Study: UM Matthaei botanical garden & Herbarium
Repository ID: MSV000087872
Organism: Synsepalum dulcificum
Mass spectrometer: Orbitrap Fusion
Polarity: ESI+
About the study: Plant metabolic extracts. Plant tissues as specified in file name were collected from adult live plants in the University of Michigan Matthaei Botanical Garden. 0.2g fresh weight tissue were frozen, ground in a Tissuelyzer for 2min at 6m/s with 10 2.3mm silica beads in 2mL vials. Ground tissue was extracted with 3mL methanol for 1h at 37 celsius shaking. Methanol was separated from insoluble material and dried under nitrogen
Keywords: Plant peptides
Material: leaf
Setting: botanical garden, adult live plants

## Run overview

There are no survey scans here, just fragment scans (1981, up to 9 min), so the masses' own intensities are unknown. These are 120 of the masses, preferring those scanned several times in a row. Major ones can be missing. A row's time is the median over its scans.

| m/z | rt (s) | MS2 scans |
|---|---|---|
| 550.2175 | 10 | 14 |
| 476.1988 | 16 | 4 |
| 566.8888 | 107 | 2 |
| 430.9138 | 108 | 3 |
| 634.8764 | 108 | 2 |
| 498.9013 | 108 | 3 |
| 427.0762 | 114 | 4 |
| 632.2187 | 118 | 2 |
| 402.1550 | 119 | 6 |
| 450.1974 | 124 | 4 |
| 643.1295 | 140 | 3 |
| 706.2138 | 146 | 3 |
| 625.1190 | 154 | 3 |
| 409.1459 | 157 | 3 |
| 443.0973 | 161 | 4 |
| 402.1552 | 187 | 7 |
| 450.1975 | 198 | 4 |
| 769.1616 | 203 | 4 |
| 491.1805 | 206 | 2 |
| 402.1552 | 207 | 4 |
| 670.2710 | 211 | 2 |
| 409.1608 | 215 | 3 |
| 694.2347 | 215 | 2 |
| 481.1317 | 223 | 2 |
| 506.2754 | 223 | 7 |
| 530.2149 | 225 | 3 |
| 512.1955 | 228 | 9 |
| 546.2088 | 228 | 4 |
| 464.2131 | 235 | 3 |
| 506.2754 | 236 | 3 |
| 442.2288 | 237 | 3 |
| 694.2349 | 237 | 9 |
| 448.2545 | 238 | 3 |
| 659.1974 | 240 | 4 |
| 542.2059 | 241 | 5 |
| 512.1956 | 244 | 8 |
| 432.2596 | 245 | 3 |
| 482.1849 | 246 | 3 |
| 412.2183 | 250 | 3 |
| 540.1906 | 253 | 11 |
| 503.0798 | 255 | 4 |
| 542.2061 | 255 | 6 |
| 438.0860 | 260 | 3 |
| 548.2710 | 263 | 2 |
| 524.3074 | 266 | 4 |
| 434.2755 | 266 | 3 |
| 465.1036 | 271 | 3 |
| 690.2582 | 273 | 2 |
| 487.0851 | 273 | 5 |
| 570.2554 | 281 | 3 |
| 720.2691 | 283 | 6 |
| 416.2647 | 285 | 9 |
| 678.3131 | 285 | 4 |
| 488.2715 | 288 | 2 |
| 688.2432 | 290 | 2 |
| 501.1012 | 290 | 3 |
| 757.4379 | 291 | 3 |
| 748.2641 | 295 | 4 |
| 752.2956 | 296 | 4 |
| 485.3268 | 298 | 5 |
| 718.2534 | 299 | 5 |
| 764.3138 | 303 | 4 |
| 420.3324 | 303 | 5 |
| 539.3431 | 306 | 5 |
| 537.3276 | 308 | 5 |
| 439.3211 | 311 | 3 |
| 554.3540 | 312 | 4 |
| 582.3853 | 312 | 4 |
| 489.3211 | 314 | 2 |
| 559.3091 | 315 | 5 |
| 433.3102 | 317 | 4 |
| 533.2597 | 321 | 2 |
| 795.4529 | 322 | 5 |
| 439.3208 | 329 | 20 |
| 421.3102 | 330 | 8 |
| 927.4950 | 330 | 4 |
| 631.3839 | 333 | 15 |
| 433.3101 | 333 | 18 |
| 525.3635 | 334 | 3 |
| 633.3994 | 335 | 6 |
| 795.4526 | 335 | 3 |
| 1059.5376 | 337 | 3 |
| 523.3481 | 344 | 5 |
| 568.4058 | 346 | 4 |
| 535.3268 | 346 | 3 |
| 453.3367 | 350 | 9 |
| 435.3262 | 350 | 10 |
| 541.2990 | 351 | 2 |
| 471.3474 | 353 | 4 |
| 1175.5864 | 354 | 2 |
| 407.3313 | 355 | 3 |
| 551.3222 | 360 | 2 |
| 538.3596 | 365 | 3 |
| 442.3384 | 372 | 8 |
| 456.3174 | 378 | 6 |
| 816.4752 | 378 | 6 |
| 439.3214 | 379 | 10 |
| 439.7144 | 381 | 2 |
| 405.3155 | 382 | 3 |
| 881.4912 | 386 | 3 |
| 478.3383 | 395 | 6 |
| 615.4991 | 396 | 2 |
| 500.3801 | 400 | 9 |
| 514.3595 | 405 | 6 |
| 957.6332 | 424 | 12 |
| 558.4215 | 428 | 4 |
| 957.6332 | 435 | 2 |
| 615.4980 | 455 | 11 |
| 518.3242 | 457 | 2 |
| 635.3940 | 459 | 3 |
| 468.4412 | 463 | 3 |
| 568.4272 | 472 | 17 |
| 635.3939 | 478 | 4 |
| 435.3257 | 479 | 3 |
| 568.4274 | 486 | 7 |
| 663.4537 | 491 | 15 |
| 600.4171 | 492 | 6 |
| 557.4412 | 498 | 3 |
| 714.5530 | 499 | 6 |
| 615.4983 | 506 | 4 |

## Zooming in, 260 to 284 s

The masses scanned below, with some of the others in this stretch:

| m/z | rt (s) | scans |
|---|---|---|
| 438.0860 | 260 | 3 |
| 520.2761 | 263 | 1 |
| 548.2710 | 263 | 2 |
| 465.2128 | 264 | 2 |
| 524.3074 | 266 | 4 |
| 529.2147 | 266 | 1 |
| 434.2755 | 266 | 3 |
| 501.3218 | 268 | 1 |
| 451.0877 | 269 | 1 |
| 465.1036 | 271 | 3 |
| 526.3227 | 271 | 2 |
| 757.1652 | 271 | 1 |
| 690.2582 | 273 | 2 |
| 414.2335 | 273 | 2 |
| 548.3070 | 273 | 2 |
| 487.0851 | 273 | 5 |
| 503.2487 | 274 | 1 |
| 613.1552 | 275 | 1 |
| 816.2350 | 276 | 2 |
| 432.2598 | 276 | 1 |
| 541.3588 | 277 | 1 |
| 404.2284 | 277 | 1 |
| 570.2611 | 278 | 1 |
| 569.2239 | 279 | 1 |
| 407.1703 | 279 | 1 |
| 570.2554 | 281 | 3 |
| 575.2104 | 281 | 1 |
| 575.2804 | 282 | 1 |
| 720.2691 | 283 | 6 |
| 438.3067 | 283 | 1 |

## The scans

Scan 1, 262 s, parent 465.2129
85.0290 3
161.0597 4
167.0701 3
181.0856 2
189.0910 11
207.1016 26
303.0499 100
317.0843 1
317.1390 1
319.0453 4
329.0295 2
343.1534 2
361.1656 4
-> Ion formula probably C25H29N4O5+. This scan alone may not settle the call.

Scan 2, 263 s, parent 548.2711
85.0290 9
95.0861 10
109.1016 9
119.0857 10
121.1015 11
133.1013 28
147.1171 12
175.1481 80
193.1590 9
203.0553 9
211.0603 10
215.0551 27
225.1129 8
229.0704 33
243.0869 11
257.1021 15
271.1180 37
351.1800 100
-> Ion C25H42NO12+, likely [M+NH4]+ of C25H38O12; structure open. (p = 0.90).
Peak assignments:
  351.1800: C19H27O6+ (loss of C6H15NO6)
  271.1180: C13H19O6+
  257.1021: C12H17O6+
  243.0869: C11H15O6+
  229.0704: C10H13O6+
  225.1129: C12H17O4+
  215.0551: C9H11O6+
  211.0603: C10H11O5+
  203.0553: C8H11O6+
  193.1590: C13H21O+
  175.1481: C13H19+
  147.1171: C11H15+
  133.1013: C10H13+
  121.1015: C9H13+
  119.0857: C9H11+
  109.1016: C8H13+
  95.0861: C7H11+
  85.0290: C4H5O2+

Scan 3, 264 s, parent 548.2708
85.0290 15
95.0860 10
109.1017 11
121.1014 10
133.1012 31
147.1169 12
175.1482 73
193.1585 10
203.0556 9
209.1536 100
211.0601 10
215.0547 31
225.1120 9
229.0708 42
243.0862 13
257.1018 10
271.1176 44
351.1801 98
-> Ion C25H42NO12+, likely [M+NH4]+ of C25H38O12; structure open. (p = 0.87).
Peak assignments:
  351.1801: C19H27O6+ (loss of C6H15NO6)
  271.1176: C13H19O6+
  257.1018: C12H17O6+
  243.0862: C11H15O6+
  229.0708: C10H13O6+
  225.1120: C12H17O4+
  215.0547: C9H11O6+
  211.0601: C10H11O5+
  209.1536: C13H21O2+
  203.0556: C8H11O6+
  193.1585: C13H21O+
  175.1482: C13H19+
  147.1169: C11H15+
  133.1012: C10H13+
  121.1014: C9H13+
  109.1017: C8H13+
  95.0860: C7H11+
  85.0290: C4H5O2+

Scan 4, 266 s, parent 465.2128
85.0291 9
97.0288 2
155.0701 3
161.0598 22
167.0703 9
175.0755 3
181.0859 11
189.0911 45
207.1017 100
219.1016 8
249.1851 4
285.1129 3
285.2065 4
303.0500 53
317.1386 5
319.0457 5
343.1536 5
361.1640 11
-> Ion formula probably C24H33O9+. (p = 0.66).
Peak assignments:
  361.1640: C20H25O6+ (loss of C4H8O3)
  343.1536: C20H23O5+ (loss of C4H10O4)
  317.1386: C18H21O5+ (loss of C6H12O4)
  219.1016: C13H15O3+
  207.1017: C12H15O3+
  189.0911: C12H13O2+
  181.0859: C10H13O3+
  167.0703: C9H11O3+
  161.0598: C10H9O2+
  85.0291: C4H5O2+
Possible structures for C24H32O9 [M+H]+ (probability):
  0.13 COc1cc(C2Oc3c(OC)cc(CCCO)cc3C2CO)cc(OC)c1OC(CO)CO
  0.87 none of these

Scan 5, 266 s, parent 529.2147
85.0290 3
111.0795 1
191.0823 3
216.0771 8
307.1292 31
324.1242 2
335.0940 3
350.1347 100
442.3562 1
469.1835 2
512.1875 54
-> Ion C22H33N4O11+, likely [M+NH4]+ of C22H29N3O11; structure open. (p = 0.89).
Peak assignments:
  512.1875: C22H30N3O11+ (loss of NH3)
  350.1347: C16H20N3O6+ (loss of C6H13NO5)
  307.1292: C15H19N2O5+
  216.0771: C11H10N3O2+

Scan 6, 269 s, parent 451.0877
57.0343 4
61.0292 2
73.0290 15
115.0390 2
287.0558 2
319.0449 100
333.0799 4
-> Ion formula C20H19O12+; adduct and structure open. (p = 1.00). Class: Flavonoids.
Peak assignments:
  319.0449: C15H11O8+ (loss of C5H8O4)
  73.0290: C3H5O2+

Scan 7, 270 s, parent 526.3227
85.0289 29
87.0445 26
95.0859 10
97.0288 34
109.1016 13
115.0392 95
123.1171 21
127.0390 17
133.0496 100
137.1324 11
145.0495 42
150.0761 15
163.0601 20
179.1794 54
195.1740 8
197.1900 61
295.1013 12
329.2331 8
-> Tentatively CC(O)CCC1C(C)CC(OC2OC(COC3OCC(O)(CO)C3O)C(O)C(O)C2O)CC1(C)C or a related isomer (C24H44O11, [M+NH4]+). (p = 0.51).
Peak assignments:
  329.2331: C18H33O5+ (loss of C6H15NO6)
  197.1900: C13H25O+
  195.1740: C13H23O+
  179.1794: C13H23+
  163.0601: C6H11O5+
  150.0761: C5H12NO4+
  145.0495: C6H9O4+
  137.1324: C10H17+
  133.0496: C5H9O4+
  127.0390: C6H7O3+
  123.1171: C9H15+
  115.0392: C5H7O3+
  109.1016: C8H13+
  97.0288: C5H5O2+
  95.0859: C7H11+
  87.0445: C4H7O2+
  85.0289: C4H5O2+

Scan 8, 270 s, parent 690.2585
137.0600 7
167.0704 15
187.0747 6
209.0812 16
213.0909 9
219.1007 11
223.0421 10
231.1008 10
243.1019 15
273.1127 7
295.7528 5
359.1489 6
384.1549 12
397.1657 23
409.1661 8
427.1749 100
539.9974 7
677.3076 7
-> Ion formula C28H45NNaO17+; adduct and structure open. Another ion of the same compound would help confirm this.

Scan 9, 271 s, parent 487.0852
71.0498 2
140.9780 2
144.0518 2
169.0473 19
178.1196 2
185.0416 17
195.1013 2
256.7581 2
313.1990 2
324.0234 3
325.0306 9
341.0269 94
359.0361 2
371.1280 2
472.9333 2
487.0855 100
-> Likely Myricitrin, CC1OC(Oc2c(-c3cc(O)c(O)c(O)c3)oc3cc(O)cc(O)c3c2=O)C(O)C(O)C1O or a close isomer (C21H20O12, [M+Na]+). (p = 0.81). Class: Flavonoids.
Peak assignments:
  487.0855: C21H20NaO12+ precursor
  341.0269: C15H10NaO8+ (loss of C6H10O4)
  185.0416: C6H10NaO5+
  169.0473: C6H10NaO4+

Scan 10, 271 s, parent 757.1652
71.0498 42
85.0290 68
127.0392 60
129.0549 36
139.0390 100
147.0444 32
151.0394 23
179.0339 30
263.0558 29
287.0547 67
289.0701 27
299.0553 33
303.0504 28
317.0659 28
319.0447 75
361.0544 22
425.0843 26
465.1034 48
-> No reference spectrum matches. Formula: undetermined. Small ions: 139.0390 C7H7O3+, 129.0549 C6H9O3+, 127.0392 C6H7O3+, 85.0290 C4H5O2+, 71.0498 C4H7O+.

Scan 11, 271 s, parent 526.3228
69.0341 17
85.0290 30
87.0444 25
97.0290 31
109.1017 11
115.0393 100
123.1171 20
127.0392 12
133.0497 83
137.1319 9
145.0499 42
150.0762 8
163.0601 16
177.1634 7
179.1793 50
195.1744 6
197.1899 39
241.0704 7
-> Tentatively CC(O)CCC1C(C)CC(OC2OC(COC3OCC(O)(CO)C3O)C(O)C(O)C2O)CC1(C)C or a related isomer (C24H44O11, [M+NH4]+). (p = 0.51).
Peak assignments:
  241.0704: C11H13O6+
  197.1899: C13H25O+
  195.1744: C13H23O+
  179.1793: C13H23+
  177.1634: C13H21+
  163.0601: C6H11O5+
  150.0762: C5H12NO4+
  145.0499: C6H9O4+
  137.1319: C10H17+
  133.0497: C5H9O4+
  127.0392: C6H7O3+
  123.1171: C9H15+
  115.0393: C5H7O3+
  109.1017: C8H13+
  97.0290: C5H5O2+
  87.0444: C4H7O2+
  85.0290: C4H5O2+
  69.0341: C4H5O+

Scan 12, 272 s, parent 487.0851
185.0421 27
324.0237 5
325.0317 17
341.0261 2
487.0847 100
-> Tentatively Hyperoside, O=c1c(OC2OC(CO)C(O)C(O)C2O)c(-c2ccc(O)c(O)c2)oc2cc(O)cc(O)c12 or a related isomer (C21H20O12, [M+Na]+). (p = 0.65). Class: Flavonoids.
Peak assignments:
  487.0847: C21H20NaO12+ precursor
  341.0261: C15H10NaO8+ (loss of C6H10O4)
  325.0317: C15H10NaO7+ (loss of C6H10O5)
  324.0237: C15H9NaO7+•
  185.0421: C6H10NaO5+

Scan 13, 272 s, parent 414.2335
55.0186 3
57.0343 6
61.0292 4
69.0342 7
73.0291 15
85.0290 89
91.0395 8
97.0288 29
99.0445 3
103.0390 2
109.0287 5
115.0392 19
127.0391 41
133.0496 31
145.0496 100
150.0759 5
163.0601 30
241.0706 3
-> Tentatively hexyl 6-O-pentopyranosylhexopyranoside, CCCCCCOC1OC(COC2OCC(O)C(O)C2O)C(O)C(O)C1O or a related isomer (C17H32O10, [M+NH4]+). (p = 0.53). Class: Fatty Acyls.
Peak assignments:
  163.0601: C6H11O5+
  150.0759: C5H12NO4+
  145.0496: C6H9O4+
  133.0496: C5H9O4+
  127.0391: C6H7O3+
  115.0392: C5H7O3+
  109.0287: C6H5O2+
  97.0288: C5H5O2+
  91.0395: C3H7O3+
  85.0290: C4H5O2+
  73.0291: C3H5O2+
  69.0342: C4H5O+
  61.0292: C2H5O2+
  57.0343: C3H5O+
Possible structures for C17H32O10 [M+NH4]+ (probability):
  0.42 hexyl 6-O-pentopyranosylhexopyranoside, CCCCCCOC1OC(COC2OCC(O)C(O)C2O)C(O)C(O)C1O
  0.09 1-Hexanol arabinosylglucoside, CCCCCCOC1OC(COC2OC(CO)C(O)C2O)C(O)C(O)C1O
  0.49 none of these

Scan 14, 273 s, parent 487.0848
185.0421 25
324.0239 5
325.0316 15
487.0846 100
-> Tentatively Hyperoside, O=c1c(OC2OC(CO)C(O)C(O)C2O)c(-c2ccc(O)c(O)c2)oc2cc(O)cc(O)c12 or a related isomer (C21H20O12, [M+Na]+). (p = 0.65).
Peak assignments:
  487.0846: C21H20NaO12+ precursor
  325.0316: C15H10NaO7+ (loss of C6H10O5)
  324.0239: C15H9NaO7+•
  185.0421: C6H10NaO5+

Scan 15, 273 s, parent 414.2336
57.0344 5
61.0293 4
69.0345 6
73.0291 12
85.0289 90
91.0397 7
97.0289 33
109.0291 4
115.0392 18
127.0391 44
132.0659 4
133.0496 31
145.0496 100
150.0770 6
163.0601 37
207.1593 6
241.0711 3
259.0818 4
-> Tentatively hexyl 6-O-pentopyranosylhexopyranoside, CCCCCCOC1OC(COC2OCC(O)C(O)C2O)C(O)C(O)C1O or a related isomer (C17H32O10, [M+NH4]+). (p = 0.52). Class: Fatty Acyls. This scan alone may not settle the call.
Peak assignments:
  207.1593: C10H23O4+
  163.0601: C6H11O5+
  150.0770: C5H12NO4+
  145.0496: C6H9O4+
  133.0496: C5H9O4+
  127.0391: C6H7O3+
  115.0392: C5H7O3+
  97.0289: C5H5O2+
  91.0397: C3H7O3+
  85.0289: C4H5O2+
  73.0291: C3H5O2+
  69.0345: C4H5O+
  57.0344: C3H5O+
Possible structures for C17H32O10 [M+NH4]+ (probability):
  0.38 hexyl 6-O-pentopyranosylhexopyranoside, CCCCCCOC1OC(COC2OCC(O)C(O)C2O)C(O)C(O)C1O
  0.08 1-Hexanol arabinosylglucoside, CCCCCCOC1OC(COC2OC(CO)C(O)C2O)C(O)C(O)C1O
  0.54 none of these

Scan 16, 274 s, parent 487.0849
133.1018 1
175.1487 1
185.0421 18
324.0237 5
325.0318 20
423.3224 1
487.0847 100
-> Tentatively Hyperoside, O=c1c(OC2OC(CO)C(O)C(O)C2O)c(-c2ccc(O)c(O)c2)oc2cc(O)cc(O)c12 or a related isomer (C21H20O12, [M+Na]+). (p = 0.65). Class: Flavonoids.
Peak assignments:
  487.0847: C21H20NaO12+ precursor
  325.0318: C15H10NaO7+ (loss of C6H10O5)
  324.0237: C15H9NaO7+•
  185.0421: C6H10NaO5+

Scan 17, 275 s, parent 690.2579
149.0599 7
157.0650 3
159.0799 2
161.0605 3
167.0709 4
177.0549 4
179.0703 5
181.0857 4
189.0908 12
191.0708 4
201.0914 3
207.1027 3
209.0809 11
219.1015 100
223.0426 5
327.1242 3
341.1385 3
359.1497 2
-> Ion formula probably C28H45NNaO17+. Another ion of the same compound would help confirm this. (p = 0.65).
Peak assignments:
  223.0426: C5H12NaO8+
  219.1015: C13H15O3+
  209.0809: C11H13O4+
  189.0908: C12H13O2+
  179.0703: C10H11O3+
  167.0709: C9H11O3+
  149.0599: C9H9O2+

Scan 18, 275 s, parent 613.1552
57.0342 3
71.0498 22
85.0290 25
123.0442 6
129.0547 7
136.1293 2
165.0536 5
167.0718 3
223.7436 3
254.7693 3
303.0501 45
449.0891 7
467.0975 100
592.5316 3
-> Ion C30H29O14+, likely [M+H]+ of C30H28O14; structure open. (p = 0.99). Class: Flavonoids.
Peak assignments:
  467.0975: C24H19O10+ (loss of C6H10O4)
  303.0501: C15H11O7+
  129.0547: C6H9O3+
  123.0442: C7H7O2+
  85.0290: C4H5O2+
  71.0498: C4H7O+
Possible structures for C30H28O14 [M+H]+ (probability):
  0.11 CC1OC(Oc2c(-c3ccc4c(c3)OC(c3ccc(O)c(O)c3)C(CO)O4)oc3cc(O)cc(O)c3c2=O)C(O)C(O)C1O (in silico)
  0.89 none of these

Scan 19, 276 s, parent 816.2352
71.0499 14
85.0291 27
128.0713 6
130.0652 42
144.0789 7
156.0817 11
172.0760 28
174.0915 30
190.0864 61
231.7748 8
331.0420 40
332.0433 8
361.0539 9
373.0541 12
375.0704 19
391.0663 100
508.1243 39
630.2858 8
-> Ion formula probably C38H42NO19+. Another ion of the same compound would help confirm this. (p = 0.50).
Peak assignments:
  508.1243: C26H22NO10+
  391.0663: C18H15O10+
  375.0704: C18H15O9+
  190.0864: C11H12NO2+
  174.0915: C11H12NO+
  172.0760: C11H10NO+
  156.0817: C11H10N+
  130.0652: C9H8N+
  128.0713: C6H10NO2+
  85.0291: C4H5O2+
  71.0499: C4H7O+

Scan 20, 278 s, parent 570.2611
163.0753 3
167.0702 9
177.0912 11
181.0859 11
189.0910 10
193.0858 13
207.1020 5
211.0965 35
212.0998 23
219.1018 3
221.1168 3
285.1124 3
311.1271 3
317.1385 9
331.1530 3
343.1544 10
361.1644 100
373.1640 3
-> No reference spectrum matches. Formula candidates: C33H36N3O6+, score 0.17.

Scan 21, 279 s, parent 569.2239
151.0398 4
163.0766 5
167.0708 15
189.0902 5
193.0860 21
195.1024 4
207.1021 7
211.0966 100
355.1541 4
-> Ion formula probably C27H37O13+. Another ion of the same compound would help confirm this. (p = 0.64).
Peak assignments:
  355.1541: C21H23O5+
  211.0966: C11H15O4+
  207.1021: C12H15O3+
  193.0860: C11H13O3+
  189.0902: C12H13O2+
  167.0708: C9H11O3+
  151.0398: C8H7O3+

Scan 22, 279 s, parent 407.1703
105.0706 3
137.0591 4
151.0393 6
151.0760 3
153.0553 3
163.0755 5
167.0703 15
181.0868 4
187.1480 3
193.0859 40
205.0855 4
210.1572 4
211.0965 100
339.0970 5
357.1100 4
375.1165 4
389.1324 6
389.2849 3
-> Ion C21H27O8+, likely [M+H]+ of C21H26O8; structure open. (p = 0.91).
Peak assignments:
  211.0965: C11H15O4+ (loss of C10H12O4)
  193.0859: C11H13O3+
  167.0703: C9H11O3+
  163.0755: C10H11O2+
  151.0393: C8H7O3+

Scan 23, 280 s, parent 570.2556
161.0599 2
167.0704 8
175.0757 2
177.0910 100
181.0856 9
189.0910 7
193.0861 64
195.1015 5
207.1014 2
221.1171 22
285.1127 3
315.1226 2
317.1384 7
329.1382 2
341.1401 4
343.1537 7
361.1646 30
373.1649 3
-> Tentatively COc1cc(C2Oc3c(OC)cc(CCCO)cc3C2COC2OC(CO)C(O)C(O)C2O)cc(OC)c1O or a related isomer (C27H36O12, [M+NH4]+). (p = 0.52). Class: 2-arylbenzofuran flavonoids.
Peak assignments:
  361.1646: C20H25O6+
  343.1537: C20H23O5+
  317.1384: C18H21O5+
  221.1171: C13H17O3+
  195.1015: C11H15O3+
  193.0861: C11H13O3+
  189.0910: C12H13O2+
  181.0856: C10H13O3+
  177.0910: C11H13O2+
  167.0704: C9H11O3+
Possible structures for C27H36O12 [M+NH4]+ (probability):
  0.25 COc1cc(C2Oc3c(OC)cc(CCCO)cc3C2COC2OC(CO)C(O)C(O)C2O)cc(OC)c1O
  0.75 none of these

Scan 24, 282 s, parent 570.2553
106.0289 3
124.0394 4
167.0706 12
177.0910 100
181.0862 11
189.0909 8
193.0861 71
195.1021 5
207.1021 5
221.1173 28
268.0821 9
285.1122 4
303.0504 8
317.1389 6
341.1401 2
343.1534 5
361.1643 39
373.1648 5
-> Tentatively COc1cc(C2Oc3c(OC)cc(CCCO)cc3C2COC2OC(CO)C(O)C(O)C2O)cc(OC)c1O or a related isomer (C27H36O12, [M+NH4]+). (p = 0.52). Class: 2-arylbenzofuran flavonoids.
Peak assignments:
  373.1648: C21H25O6+ (loss of C6H15NO6)
  361.1643: C20H25O6+
  343.1534: C20H23O5+
  317.1389: C18H21O5+
  303.0504: C15H11O7+
  268.0821: C12H14NO6+
  221.1173: C13H17O3+
  207.1021: C12H15O3+
  195.1021: C11H15O3+
  193.0861: C11H13O3+
  189.0909: C12H13O2+
  181.0862: C10H13O3+
  177.0910: C11H13O2+
  167.0706: C9H11O3+
Possible structures for C27H36O12 [M+NH4]+ (probability):
  0.25 COc1cc(C2Oc3c(OC)cc(CCCO)cc3C2COC2OC(CO)C(O)C(O)C2O)cc(OC)c1O
  0.75 none of these

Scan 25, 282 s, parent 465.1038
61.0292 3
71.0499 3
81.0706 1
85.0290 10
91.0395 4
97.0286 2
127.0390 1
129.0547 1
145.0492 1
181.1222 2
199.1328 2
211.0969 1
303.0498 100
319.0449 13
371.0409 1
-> Appears at about the same time as scan 9, and together they fit one molecule, C21H20O12, as [M+Na]+ there and [M+H]+ here. Going by this scan only: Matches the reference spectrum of Hyperoside. Formula C21H20O12, ion [M+H]+, structure O=c1c(OC2OC(CO)C(O)C(O)C2O)c(-c2ccc(O)c(O)c2)oc2cc(O)cc(O)c12. Could also be Isoquercitroside (O=c1c(OC2OC(C(O)CO)C(O)C2O)c(-c2ccc(O)c(O)c2)oc2cc(O)cc(O)c12). Class: Phenylpropanoids and polyketides / Flavonoids.
Peak assignments:
  303.0498: C15H11O7+ (loss of C6H10O5)
  145.0492: C6H9O4+
  127.0390: C6H7O3+
  97.0286: C5H5O2+
  91.0395: C3H7O3+
  85.0290: C4H5O2+
  61.0292: C2H5O2+

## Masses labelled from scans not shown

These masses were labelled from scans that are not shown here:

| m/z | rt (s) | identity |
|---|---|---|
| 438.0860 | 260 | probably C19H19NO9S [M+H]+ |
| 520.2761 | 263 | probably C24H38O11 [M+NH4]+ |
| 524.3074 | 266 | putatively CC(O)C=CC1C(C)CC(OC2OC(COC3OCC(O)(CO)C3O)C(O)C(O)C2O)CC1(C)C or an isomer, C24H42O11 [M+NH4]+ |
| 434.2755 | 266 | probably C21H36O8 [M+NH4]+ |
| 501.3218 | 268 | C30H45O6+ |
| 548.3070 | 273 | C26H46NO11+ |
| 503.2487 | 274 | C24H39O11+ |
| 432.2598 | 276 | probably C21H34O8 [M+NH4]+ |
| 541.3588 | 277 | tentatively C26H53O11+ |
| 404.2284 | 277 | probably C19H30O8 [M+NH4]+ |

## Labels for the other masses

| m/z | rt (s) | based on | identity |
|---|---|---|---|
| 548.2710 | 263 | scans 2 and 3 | probably C25H38O12 [M+NH4]+ |
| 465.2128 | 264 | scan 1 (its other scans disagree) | tentatively C25H29N4O5+ |
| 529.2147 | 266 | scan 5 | probably C22H29N3O11 [M+NH4]+ |
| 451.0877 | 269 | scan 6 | C20H19O12+ |
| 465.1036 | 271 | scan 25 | putatively Hyperoside or an isomer, C21H20O12 [M+H]+ |
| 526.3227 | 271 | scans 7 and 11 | tentatively CC(O)CCC1C(C)CC(OC2OC(COC3OCC(O)(CO)C3O)C(O)C(O)C2O)CC1(C)C or an isomer, C24H44O11 [M+NH4]+ |
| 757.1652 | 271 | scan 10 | unassigned |
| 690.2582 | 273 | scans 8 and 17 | probably C28H45NNaO17+ |
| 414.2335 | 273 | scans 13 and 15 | tentatively hexyl 6-O-pentopyranosylhexopyranoside or an isomer, C17H32O10 [M+NH4]+ |
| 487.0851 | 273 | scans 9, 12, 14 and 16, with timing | likely Myricitrin or an isomer, C21H20O12 [M+Na]+, though it may just be [M+Na]+ of the molecule that gives 465.1036 (putatively Hyperoside or an isomer) |
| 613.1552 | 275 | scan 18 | probably C30H28O14 [M+H]+ |
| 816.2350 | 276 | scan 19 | tentatively C38H42NO19+ |
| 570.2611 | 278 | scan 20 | unassigned |
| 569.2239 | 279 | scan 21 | tentatively C27H37O13+ |
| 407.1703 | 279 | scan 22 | probably C21H26O8 [M+H]+ |
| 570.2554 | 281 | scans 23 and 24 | tentatively COc1cc(C2Oc3c(OC)cc(CCCO)cc3C2COC2OC(CO)C(O)C(O)C2O)cc(OC)c1O or an isomer, C27H36O12 [M+NH4]+ |
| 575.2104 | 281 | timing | probably [M+Na]+ of the molecule that gives 570.2554 (C27H36O12) |
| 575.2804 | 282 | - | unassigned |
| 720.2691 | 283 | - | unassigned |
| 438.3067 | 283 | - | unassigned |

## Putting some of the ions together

- At 281 s, 2 masses probably come from one molecule, tentatively COc1cc(C2Oc3c(OC)cc(CCCO)cc3C2COC2OC(CO)C(O)C(O)C2O)cc(OC)c1O or an isomer (C27H36O12): 570.2554 [M+NH4]+ and 575.2104 [M+Na]+.